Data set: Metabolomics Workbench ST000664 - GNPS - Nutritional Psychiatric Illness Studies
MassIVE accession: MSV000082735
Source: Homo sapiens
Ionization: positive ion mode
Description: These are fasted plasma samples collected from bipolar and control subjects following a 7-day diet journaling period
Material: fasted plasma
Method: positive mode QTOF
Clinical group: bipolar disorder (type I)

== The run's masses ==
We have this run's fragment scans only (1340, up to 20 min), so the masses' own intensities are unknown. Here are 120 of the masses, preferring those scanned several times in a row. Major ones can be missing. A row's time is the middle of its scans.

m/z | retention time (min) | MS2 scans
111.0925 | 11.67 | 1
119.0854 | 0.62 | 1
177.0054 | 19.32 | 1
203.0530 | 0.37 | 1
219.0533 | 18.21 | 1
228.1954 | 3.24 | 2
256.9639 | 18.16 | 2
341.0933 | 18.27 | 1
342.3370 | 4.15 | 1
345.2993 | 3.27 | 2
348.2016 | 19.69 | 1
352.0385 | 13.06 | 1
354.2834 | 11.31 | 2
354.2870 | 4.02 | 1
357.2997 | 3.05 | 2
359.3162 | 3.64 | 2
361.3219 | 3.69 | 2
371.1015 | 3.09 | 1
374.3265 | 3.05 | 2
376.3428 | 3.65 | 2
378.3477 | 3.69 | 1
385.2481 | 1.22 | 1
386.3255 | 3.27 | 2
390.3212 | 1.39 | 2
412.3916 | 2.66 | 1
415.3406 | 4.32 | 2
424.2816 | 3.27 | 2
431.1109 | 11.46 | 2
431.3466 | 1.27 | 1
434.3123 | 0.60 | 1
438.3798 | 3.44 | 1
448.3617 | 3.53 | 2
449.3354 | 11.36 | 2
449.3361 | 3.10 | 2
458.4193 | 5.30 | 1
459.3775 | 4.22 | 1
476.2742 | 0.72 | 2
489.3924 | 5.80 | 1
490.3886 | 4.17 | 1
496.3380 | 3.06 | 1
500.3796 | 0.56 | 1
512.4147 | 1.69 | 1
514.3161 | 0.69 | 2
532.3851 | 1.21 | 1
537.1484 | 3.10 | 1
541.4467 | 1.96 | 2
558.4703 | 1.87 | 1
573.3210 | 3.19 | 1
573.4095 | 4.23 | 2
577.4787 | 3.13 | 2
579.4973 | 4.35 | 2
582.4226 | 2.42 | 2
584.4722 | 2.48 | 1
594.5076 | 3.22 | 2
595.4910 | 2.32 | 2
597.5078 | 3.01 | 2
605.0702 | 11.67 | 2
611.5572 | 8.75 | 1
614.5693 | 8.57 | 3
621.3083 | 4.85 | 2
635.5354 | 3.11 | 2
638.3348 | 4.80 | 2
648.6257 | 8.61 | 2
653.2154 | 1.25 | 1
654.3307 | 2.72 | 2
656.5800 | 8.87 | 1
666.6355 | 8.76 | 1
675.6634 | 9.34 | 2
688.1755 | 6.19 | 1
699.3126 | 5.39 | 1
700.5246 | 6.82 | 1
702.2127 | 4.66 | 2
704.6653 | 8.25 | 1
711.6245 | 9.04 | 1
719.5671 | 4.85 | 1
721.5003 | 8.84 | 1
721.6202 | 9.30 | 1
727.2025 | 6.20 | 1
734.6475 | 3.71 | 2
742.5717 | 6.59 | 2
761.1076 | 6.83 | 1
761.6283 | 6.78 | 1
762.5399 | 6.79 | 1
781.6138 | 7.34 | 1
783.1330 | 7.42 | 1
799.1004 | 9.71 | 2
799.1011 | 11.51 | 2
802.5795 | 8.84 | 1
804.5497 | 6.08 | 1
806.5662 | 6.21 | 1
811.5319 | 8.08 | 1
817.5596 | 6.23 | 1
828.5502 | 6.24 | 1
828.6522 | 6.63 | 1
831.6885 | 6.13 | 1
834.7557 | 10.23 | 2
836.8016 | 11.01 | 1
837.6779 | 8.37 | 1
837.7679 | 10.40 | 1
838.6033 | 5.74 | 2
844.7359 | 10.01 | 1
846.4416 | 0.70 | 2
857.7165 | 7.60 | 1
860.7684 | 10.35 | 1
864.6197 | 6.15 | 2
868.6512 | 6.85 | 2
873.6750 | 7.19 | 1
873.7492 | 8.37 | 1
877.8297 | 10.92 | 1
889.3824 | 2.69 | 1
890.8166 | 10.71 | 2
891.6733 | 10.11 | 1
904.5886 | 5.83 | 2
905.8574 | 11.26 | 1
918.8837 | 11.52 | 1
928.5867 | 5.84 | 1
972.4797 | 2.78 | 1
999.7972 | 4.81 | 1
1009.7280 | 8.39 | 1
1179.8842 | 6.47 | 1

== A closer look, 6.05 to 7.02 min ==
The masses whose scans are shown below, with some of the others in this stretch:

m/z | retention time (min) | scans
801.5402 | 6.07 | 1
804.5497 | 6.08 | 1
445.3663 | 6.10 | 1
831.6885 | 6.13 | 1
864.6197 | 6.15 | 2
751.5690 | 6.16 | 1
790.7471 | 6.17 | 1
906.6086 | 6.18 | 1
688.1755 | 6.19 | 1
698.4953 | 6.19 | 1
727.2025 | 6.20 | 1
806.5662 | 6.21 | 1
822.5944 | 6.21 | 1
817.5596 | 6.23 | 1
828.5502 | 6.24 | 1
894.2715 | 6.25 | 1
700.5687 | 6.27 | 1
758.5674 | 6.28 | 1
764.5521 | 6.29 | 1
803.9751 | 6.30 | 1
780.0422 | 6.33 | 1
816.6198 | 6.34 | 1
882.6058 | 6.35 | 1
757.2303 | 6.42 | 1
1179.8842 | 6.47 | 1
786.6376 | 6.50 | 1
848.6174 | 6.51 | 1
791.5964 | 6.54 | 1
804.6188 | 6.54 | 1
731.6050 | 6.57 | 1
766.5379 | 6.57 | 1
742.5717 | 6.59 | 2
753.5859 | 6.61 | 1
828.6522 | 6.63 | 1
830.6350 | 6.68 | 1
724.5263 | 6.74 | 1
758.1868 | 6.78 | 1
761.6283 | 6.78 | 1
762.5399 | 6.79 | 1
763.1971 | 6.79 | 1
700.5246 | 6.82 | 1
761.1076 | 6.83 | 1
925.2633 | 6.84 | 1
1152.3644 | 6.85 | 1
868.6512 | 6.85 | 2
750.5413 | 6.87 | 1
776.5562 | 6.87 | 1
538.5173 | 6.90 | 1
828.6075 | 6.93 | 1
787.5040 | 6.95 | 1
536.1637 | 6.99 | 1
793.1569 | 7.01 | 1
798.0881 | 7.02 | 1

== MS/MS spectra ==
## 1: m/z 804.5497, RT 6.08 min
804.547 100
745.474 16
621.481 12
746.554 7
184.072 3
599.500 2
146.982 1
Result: C44H80NNaO8P+; most likely C44H80NO8P as [M+Na]+. No structure assigned. Confidence 0.73. Likely class: Glycerophospholipids.

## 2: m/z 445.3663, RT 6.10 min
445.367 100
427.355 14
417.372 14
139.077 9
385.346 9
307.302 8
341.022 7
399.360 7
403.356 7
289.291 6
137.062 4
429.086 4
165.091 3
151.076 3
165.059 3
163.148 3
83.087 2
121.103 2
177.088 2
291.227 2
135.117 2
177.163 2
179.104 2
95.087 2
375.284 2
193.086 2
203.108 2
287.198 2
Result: The ion is C29H49O3+. A better scan would help confirm this. Confidence 0.96.

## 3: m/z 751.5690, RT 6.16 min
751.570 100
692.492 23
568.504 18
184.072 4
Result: The ion is C41H81N2NaO6P+.

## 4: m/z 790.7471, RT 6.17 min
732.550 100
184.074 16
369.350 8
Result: Tentative composition C54H96NO2+. Much of the strong signal is not assigned to this ion.

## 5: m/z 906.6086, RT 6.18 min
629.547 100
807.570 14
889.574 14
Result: Level 3: PI 38:3 | C47H85O13P | [M+NH4]+.

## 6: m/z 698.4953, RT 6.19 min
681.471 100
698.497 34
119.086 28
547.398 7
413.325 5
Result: Tentative composition C42H68NO7+. Confidence 0.58.
Possible structures for C42H64O7 [M+NH4]+ (probability): 0.14 CCCCCCCCCCCCCCCCCC(=O)OCC(O)C1OC(c2ccc(C)c(C)c2)OC2COC(c3ccc(C)c(C)c3)OC21 | 0.86 not listed

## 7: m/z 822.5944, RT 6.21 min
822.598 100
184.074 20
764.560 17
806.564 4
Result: C47H85NO8P+; most likely C47H84NO8P as [M+H]+. No structure assigned. A better scan would help confirm this. Confidence 0.75.

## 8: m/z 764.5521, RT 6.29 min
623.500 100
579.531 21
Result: Tentative composition C44H79NO7P+. A better scan would help confirm this. Confidence 0.61.

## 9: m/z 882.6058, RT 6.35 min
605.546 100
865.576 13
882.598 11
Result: phosphatidylinositol; PI 36:1; C45H85O13P; [M+NH4]+.

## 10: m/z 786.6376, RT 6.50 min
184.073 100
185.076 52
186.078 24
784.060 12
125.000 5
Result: Precursor ion composition C45H89NO7P+; no structure assigned.

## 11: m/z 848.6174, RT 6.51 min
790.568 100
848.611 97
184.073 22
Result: Tentative composition C49H87NO8P+. A better scan would help confirm this.

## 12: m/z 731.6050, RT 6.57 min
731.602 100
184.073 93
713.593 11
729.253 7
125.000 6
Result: SM 36:1;O2, C41H83N2O6P, [M+H]+; sphingomyelin by its class-specific fragments.

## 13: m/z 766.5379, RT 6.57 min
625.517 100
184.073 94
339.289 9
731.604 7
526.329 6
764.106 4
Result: The ion is C43H77NO8P+.

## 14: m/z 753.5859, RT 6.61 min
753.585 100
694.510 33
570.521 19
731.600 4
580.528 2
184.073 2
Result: Appears at about the same time as scan 12, and together they fit one molecule, C41H83N2O6P, as [M+H]+ there and [M+Na]+ here. The ion is then C41H83N2NaO6P+.

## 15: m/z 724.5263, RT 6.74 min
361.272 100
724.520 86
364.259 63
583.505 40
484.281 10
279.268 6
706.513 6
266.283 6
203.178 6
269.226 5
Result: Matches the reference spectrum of PE O-36:5: C41H74NO7P, ion [M+H]+. Class: ether phosphatidylethanolamine.

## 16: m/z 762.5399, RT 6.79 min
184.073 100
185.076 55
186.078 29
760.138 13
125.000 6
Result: ether phosphatidylcholine; PC O-36:7; C44H76NO7P; [M+H]+. Only the total of carbons and double bonds is known.

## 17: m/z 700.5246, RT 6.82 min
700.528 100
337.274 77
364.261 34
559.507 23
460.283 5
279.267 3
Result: A weak lead: PE O-34:3, C39H74NO7P, [M+H]+. Confidence 0.58.

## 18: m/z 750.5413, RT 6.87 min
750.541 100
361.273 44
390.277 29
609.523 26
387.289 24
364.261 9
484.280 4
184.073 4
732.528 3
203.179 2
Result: The ion is C43H77NO7P+. Confidence 0.99. Likely class: Glycerophospholipids.

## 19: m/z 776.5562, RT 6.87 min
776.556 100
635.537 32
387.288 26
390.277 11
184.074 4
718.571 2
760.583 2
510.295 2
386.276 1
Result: The ion is C45H79NO7P+. Confidence 0.99. Likely class: Glycerophospholipids.

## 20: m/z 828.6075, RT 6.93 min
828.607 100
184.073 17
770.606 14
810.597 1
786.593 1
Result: A weak lead: PC 38:3;O, C46H86NO9P, [M+H]+. Confidence 0.66.

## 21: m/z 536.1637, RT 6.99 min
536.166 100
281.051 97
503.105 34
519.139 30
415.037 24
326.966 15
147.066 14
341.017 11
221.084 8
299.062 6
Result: Reads as siloxane background ion. Confidence 0.95.

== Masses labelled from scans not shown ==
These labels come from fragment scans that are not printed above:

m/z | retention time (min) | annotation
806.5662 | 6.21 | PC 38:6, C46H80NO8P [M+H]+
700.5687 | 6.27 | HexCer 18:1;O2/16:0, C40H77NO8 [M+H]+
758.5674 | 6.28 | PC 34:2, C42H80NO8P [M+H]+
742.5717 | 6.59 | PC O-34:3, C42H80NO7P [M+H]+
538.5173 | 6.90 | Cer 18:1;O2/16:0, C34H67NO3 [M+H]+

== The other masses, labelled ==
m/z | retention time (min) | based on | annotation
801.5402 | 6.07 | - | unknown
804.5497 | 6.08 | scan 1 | probably C44H80NO8P [M+Na]+
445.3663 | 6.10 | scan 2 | probably C29H49O3+
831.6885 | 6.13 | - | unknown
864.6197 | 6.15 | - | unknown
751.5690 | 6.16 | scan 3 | probably C41H81N2NaO6P+
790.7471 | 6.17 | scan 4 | tentatively C54H96NO2+ (the spectrum may be mixed)
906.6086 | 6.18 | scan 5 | PI 38:3, C47H85O13P [M+NH4]+
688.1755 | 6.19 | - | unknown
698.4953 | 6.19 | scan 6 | tentatively C42H68NO7+
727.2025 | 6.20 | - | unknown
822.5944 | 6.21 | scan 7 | probably C47H84NO8P [M+H]+
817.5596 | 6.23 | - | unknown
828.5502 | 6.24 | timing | probably [M+Na]+ of the molecule that gives 806.5662 (PC 38:6)
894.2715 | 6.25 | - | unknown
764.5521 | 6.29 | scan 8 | tentatively C44H79NO7P+
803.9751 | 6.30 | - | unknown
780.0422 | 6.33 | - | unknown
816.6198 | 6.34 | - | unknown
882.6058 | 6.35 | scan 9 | PI 36:1, C45H85O13P [M+NH4]+
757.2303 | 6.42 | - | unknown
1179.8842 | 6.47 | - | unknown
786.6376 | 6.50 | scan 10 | C45H89NO7P+
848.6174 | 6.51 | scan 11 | tentatively C49H87NO8P+
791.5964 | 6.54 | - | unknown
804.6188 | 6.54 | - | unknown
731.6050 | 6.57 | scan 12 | SM 36:1;O2, C41H83N2O6P [M+H]+
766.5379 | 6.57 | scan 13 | probably C43H77NO8P+
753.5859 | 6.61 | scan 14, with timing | probably [M+Na]+ of the molecule that gives 731.6050 (SM 36:1;O2)
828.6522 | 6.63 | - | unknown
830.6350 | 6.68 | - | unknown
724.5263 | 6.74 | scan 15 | putatively PE O-36:5, C41H74NO7P [M+H]+
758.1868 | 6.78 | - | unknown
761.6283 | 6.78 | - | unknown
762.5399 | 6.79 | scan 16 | PC O-36:7, C44H76NO7P [M+H]+
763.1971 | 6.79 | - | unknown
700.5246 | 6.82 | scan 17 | tentatively PE O-34:3, C39H74NO7P [M+H]+
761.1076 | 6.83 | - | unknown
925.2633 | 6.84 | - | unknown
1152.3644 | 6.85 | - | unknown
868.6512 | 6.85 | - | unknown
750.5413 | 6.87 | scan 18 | C43H77NO7P+
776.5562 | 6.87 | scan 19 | C45H79NO7P+
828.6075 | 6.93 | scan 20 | tentatively PC 38:3;O, C46H86NO9P [M+H]+
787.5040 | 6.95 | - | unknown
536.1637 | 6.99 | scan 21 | probably a siloxane background ion
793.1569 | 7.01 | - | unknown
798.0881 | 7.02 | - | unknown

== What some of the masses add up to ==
- At 6.21 min, 2 masses probably come from one molecule, PC 38:6 (C46H80NO8P): 806.5662 [M+H]+ and 828.5502 [M+Na]+.
- At 6.57 min, 2 masses probably come from one molecule, SM 36:1;O2 (C41H83N2O6P): 731.6050 [M+H]+ and 753.5859 [M+Na]+.